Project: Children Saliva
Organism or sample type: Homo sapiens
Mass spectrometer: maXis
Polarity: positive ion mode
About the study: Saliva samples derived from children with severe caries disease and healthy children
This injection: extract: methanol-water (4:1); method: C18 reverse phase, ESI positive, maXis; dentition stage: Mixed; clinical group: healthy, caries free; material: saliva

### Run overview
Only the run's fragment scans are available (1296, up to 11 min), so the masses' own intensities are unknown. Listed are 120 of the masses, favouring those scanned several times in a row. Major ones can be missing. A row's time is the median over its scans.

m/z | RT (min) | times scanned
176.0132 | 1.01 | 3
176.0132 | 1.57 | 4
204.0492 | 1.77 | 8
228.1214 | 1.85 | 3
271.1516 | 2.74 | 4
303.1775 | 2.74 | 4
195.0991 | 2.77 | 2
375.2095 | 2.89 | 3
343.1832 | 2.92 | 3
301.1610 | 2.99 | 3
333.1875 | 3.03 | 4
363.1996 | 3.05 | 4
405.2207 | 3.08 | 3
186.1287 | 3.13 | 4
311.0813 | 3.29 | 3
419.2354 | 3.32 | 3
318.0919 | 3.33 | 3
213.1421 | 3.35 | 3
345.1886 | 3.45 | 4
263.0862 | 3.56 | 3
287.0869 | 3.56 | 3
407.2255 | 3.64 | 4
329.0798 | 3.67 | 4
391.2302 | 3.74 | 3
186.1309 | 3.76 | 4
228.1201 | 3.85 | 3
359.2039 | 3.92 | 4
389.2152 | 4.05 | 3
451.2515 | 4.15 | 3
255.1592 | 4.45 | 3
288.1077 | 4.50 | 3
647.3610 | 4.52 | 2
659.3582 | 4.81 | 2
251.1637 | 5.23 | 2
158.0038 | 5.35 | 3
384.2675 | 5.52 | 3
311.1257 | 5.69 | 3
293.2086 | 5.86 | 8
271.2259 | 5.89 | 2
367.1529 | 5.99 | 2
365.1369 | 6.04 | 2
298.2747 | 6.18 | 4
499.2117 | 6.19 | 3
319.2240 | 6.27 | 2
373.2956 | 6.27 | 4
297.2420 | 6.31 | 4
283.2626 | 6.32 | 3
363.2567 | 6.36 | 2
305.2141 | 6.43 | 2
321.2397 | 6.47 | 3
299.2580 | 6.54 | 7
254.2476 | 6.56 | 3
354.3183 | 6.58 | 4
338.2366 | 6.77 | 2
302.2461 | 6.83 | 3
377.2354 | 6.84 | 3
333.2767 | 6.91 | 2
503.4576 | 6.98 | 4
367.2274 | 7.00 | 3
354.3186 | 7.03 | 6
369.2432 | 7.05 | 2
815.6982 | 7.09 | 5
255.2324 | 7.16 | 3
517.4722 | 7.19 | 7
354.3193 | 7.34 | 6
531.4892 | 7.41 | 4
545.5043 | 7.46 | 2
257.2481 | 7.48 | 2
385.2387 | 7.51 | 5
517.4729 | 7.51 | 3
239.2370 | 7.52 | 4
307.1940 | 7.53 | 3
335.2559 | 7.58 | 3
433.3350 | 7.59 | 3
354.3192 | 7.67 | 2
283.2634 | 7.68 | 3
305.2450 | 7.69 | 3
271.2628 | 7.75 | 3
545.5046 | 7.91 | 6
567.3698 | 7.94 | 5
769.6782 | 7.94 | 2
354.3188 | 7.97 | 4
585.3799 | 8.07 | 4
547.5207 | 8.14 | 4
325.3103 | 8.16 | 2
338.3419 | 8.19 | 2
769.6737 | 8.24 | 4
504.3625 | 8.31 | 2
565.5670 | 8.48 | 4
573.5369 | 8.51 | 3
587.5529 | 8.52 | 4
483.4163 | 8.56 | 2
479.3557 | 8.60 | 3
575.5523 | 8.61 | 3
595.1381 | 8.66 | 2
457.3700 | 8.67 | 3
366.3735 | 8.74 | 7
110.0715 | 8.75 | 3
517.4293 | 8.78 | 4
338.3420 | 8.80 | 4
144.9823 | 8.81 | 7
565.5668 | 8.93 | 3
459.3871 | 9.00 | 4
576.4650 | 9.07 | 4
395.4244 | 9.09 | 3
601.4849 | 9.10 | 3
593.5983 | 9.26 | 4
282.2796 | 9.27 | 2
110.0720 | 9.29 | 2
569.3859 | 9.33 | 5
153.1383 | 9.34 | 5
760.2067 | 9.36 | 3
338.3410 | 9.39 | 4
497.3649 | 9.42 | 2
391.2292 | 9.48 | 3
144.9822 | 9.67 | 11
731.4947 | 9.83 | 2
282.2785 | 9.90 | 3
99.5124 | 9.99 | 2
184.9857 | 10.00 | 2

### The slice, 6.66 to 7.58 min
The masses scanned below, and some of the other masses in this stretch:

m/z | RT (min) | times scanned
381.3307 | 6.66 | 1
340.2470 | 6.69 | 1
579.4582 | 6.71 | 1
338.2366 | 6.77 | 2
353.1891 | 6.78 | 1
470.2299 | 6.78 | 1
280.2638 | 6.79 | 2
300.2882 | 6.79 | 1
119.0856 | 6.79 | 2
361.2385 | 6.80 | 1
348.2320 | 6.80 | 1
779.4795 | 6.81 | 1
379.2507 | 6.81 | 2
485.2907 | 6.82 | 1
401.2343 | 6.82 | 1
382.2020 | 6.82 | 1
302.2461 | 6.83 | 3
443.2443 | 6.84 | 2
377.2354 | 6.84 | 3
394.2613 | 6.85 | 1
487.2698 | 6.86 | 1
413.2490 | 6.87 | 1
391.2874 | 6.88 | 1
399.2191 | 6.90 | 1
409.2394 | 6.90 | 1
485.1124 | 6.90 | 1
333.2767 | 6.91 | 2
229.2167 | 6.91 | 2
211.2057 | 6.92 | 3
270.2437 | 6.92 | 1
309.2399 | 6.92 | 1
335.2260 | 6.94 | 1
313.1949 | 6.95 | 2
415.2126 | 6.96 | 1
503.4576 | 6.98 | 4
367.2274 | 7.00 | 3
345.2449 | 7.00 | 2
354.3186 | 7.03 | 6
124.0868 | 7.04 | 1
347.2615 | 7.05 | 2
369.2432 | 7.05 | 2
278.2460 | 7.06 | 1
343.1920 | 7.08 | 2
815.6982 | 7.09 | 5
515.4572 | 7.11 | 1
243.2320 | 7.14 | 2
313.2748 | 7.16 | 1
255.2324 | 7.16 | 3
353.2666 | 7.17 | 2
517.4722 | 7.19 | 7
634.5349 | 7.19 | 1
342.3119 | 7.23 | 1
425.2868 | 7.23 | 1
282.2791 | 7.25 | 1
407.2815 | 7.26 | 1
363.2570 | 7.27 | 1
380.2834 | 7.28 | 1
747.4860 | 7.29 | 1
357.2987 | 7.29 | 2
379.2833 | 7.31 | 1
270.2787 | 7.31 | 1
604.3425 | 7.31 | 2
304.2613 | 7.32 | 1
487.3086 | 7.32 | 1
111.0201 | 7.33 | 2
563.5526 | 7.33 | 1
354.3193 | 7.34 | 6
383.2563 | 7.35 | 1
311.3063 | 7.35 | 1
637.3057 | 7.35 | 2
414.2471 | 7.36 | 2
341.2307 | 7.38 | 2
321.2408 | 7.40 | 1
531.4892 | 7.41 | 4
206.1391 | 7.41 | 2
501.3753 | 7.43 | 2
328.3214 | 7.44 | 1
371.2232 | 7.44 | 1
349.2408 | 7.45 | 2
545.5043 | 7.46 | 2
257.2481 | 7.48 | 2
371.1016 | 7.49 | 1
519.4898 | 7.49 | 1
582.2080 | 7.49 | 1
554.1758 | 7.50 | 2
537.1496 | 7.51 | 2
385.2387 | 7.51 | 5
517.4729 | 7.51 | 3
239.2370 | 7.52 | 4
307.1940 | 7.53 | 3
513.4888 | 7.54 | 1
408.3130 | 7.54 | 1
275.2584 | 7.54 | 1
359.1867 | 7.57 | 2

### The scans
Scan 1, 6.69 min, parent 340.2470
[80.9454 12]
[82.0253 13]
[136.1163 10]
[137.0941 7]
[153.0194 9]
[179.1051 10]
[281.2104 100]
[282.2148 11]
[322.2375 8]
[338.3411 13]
Ion formula probably C19H34NO4+. This scan alone may not settle the call.
Peaks:
  322.2375: C19H32NO3+ loss of H2O
  281.2104: C17H29O3+ loss of C2H5NO

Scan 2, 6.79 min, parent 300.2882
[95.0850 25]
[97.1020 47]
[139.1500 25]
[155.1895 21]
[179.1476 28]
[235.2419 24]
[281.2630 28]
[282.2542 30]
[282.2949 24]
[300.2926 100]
Low-mass fragments fit 97.1020 C7H13+, 95.0850 C7H11+. Formula: undetermined. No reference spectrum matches.

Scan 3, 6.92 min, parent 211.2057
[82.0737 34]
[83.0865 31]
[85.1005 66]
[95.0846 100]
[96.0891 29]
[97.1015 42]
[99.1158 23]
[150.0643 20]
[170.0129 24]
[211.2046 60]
The ion is C14H27O+.
Peaks:
  211.2046: C14H27O+ (precursor)
  99.1158: C7H15+
  97.1015: C7H13+
  95.0846: C7H11+
  85.1005: C6H13+
  83.0865: C6H11+

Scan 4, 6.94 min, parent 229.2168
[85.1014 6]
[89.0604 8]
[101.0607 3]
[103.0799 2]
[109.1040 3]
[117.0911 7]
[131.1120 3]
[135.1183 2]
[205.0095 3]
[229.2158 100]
Ion C14H29O2+, likely [M+H]+ of C14H28O2; structure open.

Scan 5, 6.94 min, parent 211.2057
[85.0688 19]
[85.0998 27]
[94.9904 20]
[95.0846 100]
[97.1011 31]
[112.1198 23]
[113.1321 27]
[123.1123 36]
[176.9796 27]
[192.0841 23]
The ion is C14H27O+.

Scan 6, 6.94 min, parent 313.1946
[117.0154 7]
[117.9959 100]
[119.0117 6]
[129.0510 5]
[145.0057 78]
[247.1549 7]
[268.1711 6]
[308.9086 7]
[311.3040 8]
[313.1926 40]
Formula candidates: C16H29N2O2S+ 0.10. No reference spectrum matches.

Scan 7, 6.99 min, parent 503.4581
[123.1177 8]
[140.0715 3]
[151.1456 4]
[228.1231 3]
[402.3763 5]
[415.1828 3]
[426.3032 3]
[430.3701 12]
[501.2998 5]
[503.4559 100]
Low-mass fragments fit 140.0715 C7H10NO2+, 123.1177 C9H15+. Formula: undetermined. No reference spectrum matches.

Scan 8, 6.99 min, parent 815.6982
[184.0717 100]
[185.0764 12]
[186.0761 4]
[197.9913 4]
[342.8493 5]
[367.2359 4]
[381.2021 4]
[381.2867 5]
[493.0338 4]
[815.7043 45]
Level 3: SM 42:1;O2 | C47H95N2O6P | [M+H]+.
Peaks:
  815.7043: C47H96N2O6P+ (precursor)
  381.2867: C18H42N2O4P+

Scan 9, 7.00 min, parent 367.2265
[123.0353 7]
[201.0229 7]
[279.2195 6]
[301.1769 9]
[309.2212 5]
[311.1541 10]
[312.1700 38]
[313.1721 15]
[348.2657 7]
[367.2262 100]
Ion formula probably C24H31O3+. This scan alone may not settle the call.

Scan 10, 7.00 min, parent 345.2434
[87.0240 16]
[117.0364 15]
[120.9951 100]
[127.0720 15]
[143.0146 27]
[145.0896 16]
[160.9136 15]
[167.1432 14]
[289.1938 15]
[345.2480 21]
Ion formula probably C22H33O3+. Much of the strong signal is not assigned to this ion.

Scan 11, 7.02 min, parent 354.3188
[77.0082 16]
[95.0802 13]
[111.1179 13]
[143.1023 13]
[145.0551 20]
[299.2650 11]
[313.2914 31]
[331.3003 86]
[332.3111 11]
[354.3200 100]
Low-mass fragments fit 111.1179 C8H15+. Formula: undetermined. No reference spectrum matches.

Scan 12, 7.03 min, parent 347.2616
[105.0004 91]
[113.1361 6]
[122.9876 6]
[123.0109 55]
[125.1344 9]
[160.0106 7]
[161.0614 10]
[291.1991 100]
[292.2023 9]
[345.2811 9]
Ion formula probably C19H39O3S+. This scan alone may not settle the call.
Peaks:
  291.1991: C15H31O3S+ loss of C4H8
  123.0109: C3H7O3S+
  105.0004: C3H5O2S+

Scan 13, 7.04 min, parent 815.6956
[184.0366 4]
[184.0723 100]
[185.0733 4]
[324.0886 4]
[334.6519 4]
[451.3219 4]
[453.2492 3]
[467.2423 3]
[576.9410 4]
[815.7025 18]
Probably SM 42:1;O2, C47H95N2O6P, as [M+H]+.
Peaks:
  815.7025: C47H96N2O6P+ (precursor)
  184.0723: C5H15NO4P+
  184.0366: C4H11NO5P+

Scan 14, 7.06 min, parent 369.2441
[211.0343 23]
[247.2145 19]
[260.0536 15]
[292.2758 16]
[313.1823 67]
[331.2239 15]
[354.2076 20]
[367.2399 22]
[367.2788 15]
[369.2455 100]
Ion formula probably C19H38NaO3S+. This ion alone may not settle the call.

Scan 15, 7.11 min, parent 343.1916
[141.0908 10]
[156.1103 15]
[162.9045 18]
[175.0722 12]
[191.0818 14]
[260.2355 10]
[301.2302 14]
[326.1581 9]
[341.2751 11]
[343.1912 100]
The ion is C16H32NaO4S+. This ion alone may not settle the call.

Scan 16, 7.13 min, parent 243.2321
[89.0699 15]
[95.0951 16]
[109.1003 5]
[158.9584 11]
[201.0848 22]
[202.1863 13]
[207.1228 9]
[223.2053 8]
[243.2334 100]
Ion formula probably C15H31O2+.

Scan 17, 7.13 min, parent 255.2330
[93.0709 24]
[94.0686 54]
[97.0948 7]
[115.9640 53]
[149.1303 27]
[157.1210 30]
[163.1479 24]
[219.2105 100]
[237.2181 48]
Ion C16H31O2+, likely [M+H]+ of C16H30O2; structure open.

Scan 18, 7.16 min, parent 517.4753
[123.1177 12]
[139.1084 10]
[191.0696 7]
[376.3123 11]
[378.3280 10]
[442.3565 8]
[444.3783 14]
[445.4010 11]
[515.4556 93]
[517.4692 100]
Low-mass fragments fit 123.1177 C9H15+. Formula candidates: C33H61N2O2+ 0.13. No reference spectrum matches.

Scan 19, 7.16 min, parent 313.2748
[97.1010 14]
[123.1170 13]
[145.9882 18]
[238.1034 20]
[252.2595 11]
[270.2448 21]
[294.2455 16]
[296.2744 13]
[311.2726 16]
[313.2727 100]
Ion formula probably C19H37O3+. This scan alone may not settle the call.

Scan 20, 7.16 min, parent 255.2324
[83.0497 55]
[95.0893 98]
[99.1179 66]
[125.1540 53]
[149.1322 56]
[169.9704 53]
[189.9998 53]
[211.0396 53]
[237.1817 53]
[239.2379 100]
Ion formula probably C16H31O2+. Much of the strong signal is not assigned to this ion.

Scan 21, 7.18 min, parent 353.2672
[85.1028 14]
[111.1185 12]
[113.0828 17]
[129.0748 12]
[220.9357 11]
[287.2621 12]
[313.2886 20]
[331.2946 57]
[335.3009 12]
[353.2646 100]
The ion is C19H38NaO4+. This ion alone may not settle the call. Much of the strong signal is not assigned to this ion.

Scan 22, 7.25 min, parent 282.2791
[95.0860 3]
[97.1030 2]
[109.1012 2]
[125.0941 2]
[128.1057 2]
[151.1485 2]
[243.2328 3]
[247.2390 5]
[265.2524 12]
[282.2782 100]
Probably FA 18:1 amide, C18H35NO, as [M+H]+.
Peaks:
  282.2782: C18H36NO+ (precursor)
  265.2524: C18H33O+ loss of NH3
  151.1485: C11H19+
  109.1012: C8H13+
  95.0860: C7H11+

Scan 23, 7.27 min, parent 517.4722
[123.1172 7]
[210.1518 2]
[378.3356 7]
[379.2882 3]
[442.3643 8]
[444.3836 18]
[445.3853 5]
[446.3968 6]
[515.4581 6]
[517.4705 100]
Low-mass fragments fit 123.1172 C9H15+. Formula: undetermined. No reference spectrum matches.

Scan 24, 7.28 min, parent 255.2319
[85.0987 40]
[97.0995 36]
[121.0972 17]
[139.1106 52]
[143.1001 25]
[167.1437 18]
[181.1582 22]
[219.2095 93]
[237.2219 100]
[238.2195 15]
The ion is C16H31O2+. Likely class: Lactones.
Peaks:
  237.2219: C16H29O+ loss of H2O
  219.2095: C16H27+ loss of 2 H2O
  181.1582: C12H21O+ loss of C4H10O
  167.1437: C11H19O+ loss of C5H12O
  139.1106: C9H15O+

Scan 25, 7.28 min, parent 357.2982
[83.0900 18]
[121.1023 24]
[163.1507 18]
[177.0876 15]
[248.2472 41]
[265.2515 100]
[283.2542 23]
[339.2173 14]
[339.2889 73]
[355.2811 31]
Ion formula probably C21H41O4+.

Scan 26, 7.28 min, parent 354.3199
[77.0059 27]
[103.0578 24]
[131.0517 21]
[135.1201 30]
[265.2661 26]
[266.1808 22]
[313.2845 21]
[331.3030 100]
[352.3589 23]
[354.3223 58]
Formula: undetermined. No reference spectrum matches.

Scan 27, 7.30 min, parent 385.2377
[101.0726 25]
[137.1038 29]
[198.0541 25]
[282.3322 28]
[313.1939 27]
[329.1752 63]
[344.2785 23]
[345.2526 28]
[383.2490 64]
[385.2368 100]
Ion formula probably C24H33O4+. This scan alone may not settle the call. Much of the strong signal is not assigned to this ion.

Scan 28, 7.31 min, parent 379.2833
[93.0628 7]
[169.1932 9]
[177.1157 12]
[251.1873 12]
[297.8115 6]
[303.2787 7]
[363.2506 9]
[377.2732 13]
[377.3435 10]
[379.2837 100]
The ion is C21H40NaO4+. This ion alone may not settle the call.

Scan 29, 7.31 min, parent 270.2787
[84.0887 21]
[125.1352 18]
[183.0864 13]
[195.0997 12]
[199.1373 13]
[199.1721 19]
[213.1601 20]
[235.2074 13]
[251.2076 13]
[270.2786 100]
Ion formula probably C17H36NO+. This scan alone may not settle the call. Much of the strong signal is not assigned to this ion.

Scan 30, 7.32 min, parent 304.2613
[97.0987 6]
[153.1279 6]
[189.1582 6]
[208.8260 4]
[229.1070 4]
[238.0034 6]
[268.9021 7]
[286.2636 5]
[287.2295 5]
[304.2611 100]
Elutes with scan 22, and together they fit one molecule, C18H35NO, as [M+H]+ there and [M+Na]+ here. That would make the ion C18H35NNaO+.

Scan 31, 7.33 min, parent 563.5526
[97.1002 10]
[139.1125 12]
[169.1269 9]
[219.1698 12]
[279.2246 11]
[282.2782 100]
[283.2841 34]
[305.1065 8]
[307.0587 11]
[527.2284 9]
Appears at about the same time as scan 22, and together they fit one molecule, C18H35NO, as [M+H]+ there and [2M+H]+ here. The ion is then C36H71N2O2+.
Peaks:
  282.2782: C18H36NO+
  139.1125: C9H15O+
  97.1002: C7H13+

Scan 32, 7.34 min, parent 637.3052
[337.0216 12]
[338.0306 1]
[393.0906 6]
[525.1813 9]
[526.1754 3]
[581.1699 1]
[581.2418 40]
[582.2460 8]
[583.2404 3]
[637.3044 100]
Ion formula probably C33H51O8P2+.
Peaks:
  637.3044: C33H51O8P2+ (precursor)
  581.2418: C29H43O8P2+ loss of C4H8
  525.1813: C25H35O8P2+
Ranked candidates for C33H50O8P2 [M+H]+:
  CC(C)(C)c1ccc(OP2(=O)OCC3(CO2)COP(=O)(Oc2ccc(C(C)(C)C)cc2C(C)(C)C)OC3)c(C(C)(C)C)c1, p=47%
  other, p=53%

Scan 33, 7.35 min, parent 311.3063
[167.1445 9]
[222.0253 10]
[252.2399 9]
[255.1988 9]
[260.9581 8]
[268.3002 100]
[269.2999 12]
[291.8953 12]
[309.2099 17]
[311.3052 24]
Ion formula probably C19H39N2O+.
Peaks:
  311.3052: C19H39N2O+ (precursor)
  268.3002: C18H38N+ loss of HNCO

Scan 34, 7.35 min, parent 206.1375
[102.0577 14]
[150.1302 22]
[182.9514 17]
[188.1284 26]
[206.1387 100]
The ion is C9H20NO4+. This scan alone may not settle the call.

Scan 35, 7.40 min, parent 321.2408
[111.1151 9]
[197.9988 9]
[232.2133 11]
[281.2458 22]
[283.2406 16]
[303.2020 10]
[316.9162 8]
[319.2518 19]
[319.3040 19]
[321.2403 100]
Ion formula probably C18H34NaO3+. This ion alone may not settle the call.

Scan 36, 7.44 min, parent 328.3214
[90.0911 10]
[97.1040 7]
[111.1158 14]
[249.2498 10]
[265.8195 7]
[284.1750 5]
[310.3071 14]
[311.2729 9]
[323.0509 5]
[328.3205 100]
The ion is C20H42NO2+.

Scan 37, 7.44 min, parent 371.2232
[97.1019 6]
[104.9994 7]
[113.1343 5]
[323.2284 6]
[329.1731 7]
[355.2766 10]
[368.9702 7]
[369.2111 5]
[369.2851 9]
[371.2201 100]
Ion formula probably C23H31O4+. This scan alone may not settle the call.

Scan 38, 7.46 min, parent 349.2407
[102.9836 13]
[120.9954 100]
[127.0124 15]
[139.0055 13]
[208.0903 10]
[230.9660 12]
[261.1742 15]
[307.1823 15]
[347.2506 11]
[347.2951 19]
Formula candidates: C18H37O4S+ 0.12. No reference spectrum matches.

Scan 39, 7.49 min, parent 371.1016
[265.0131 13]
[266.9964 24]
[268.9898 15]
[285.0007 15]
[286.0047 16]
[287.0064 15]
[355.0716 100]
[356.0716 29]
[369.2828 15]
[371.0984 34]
Likely siloxane background ion. This scan alone may not settle the call.

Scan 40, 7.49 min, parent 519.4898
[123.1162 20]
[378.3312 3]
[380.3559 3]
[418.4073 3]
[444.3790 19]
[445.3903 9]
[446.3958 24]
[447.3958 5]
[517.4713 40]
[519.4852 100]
Ion formula probably C33H63N2O2+. This scan alone may not settle the call.

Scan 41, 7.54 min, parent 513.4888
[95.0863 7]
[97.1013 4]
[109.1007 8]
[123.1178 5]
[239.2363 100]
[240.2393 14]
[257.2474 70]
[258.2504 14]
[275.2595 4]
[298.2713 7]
The ion is C32H65O4+.
Peaks:
  275.2595: C16H35O3+
  257.2474: C16H33O2+
  239.2363: C16H31O+
  123.1178: C9H15+
  109.1007: C8H13+
  97.1013: C7H13+
  95.0863: C7H11+

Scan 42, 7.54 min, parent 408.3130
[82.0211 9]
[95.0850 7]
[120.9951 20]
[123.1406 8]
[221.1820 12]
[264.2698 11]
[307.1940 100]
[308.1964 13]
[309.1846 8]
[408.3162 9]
Ion formula probably C24H42NO4+. This scan alone may not settle the call. Much of the strong signal is not assigned to this ion.

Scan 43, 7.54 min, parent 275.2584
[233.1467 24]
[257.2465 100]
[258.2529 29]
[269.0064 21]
Ion formula probably C16H35O3+. May be an in-source fragment.
Peaks:
  257.2465: C16H33O2+ loss of H2O

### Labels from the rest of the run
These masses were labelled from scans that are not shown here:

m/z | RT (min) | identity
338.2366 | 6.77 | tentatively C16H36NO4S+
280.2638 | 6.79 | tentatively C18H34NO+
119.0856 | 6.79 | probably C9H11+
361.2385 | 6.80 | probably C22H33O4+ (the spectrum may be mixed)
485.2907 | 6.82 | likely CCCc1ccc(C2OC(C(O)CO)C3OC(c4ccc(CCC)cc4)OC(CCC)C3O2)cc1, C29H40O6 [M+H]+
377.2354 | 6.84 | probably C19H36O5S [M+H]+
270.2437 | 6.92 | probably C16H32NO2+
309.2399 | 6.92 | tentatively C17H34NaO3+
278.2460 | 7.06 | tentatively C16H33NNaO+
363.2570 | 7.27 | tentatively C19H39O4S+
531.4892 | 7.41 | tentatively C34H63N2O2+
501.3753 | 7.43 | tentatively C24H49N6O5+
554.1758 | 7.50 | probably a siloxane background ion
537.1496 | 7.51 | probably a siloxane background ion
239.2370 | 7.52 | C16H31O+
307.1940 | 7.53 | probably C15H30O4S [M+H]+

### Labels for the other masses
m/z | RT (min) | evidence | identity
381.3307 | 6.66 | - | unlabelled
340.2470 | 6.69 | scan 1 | tentatively C19H34NO4+
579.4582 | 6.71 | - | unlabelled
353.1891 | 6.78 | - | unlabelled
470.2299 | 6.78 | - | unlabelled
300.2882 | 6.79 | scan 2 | unlabelled
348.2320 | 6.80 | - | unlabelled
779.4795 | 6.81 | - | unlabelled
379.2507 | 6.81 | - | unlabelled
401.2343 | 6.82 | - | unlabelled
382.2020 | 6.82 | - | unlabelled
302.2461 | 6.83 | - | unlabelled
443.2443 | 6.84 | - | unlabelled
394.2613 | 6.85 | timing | probably [M+NH4]+ of the molecule that gives 377.2354 (C19H36O5S)
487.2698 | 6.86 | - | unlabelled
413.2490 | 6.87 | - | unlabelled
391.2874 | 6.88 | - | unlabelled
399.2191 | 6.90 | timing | probably [M+Na]+ of the molecule that gives 377.2354 (C19H36O5S)
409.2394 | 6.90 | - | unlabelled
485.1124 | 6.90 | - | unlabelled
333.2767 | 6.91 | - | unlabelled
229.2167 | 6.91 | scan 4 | probably C14H28O2 [M+H]+
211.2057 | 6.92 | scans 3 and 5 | C14H27O+
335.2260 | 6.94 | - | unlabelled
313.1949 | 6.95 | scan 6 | unlabelled
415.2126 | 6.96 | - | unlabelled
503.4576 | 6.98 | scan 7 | unlabelled
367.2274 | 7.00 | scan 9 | tentatively C24H31O3+
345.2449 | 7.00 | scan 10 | tentatively C22H33O3+ (the spectrum may be mixed)
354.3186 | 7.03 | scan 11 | unlabelled
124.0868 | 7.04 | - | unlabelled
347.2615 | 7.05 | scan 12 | tentatively C19H39O3S+
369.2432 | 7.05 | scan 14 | tentatively C19H38NaO3S+
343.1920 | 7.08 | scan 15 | probably C16H32NaO4S+
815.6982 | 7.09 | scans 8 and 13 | SM 42:1;O2, C47H95N2O6P [M+H]+
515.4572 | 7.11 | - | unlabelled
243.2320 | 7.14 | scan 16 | tentatively C15H31O2+
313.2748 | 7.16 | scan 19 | tentatively C19H37O3+
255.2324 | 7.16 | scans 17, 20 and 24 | probably C16H30O2 [M+H]+
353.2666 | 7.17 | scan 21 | probably C19H38NaO4+ (the spectrum may be mixed)
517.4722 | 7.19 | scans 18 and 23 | unlabelled
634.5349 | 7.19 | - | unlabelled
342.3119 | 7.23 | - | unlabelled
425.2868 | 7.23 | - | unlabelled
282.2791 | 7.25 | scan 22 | likely FA 18:1 amide, C18H35NO [M+H]+, usually a lab contaminant
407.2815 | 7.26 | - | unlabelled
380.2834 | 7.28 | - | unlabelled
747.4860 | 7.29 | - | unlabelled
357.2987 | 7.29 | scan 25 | tentatively C21H41O4+
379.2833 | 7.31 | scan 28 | probably C21H40NaO4+
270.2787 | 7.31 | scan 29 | tentatively C17H36NO+ (the spectrum may be mixed)
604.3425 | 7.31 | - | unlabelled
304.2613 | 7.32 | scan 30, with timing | probably [M+Na]+ of the molecule that gives 282.2791 (likely FA 18:1 amide), usually a lab contaminant
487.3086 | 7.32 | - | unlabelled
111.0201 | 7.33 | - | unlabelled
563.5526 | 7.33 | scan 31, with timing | probably [2M+H]+ of the molecule that gives 282.2791 (likely FA 18:1 amide), usually a lab contaminant
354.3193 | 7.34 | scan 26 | unlabelled
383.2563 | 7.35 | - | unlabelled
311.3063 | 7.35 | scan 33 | tentatively C19H39N2O+
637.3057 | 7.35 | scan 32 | tentatively C33H51O8P2+
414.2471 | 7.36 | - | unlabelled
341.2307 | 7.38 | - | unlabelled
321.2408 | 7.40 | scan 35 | tentatively C18H34NaO3+
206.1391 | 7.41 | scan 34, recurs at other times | probably C9H20NO4+ (perhaps background, or a peak's tail)
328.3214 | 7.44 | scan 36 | probably C20H42NO2+
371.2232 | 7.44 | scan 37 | tentatively C23H31O4+
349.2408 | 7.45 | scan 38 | unlabelled
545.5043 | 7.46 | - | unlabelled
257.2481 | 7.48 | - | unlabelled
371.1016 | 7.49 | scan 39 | probably a siloxane background ion
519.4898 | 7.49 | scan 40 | tentatively C33H63N2O2+
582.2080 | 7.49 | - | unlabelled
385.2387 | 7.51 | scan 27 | tentatively C24H33O4+ (the spectrum may be mixed)
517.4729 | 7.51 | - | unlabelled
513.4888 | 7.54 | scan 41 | C32H65O4+
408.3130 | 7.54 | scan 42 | tentatively C24H42NO4+ (the spectrum may be mixed)
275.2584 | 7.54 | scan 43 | tentatively C16H35O3+
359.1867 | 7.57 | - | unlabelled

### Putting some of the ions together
- At 6.84 min, 3 masses probably come from one molecule, C19H36O5S: 377.2354 [M+H]+, 399.2191 [M+Na]+ and 394.2613 [M+NH4]+.
- At 7.25 min, 3 masses probably come from one molecule, likely FA 18:1 amide (C18H35NO), usually a lab contaminant: 282.2791 [M+H]+, 304.2613 [M+Na]+ and 563.5526 [2M+H]+.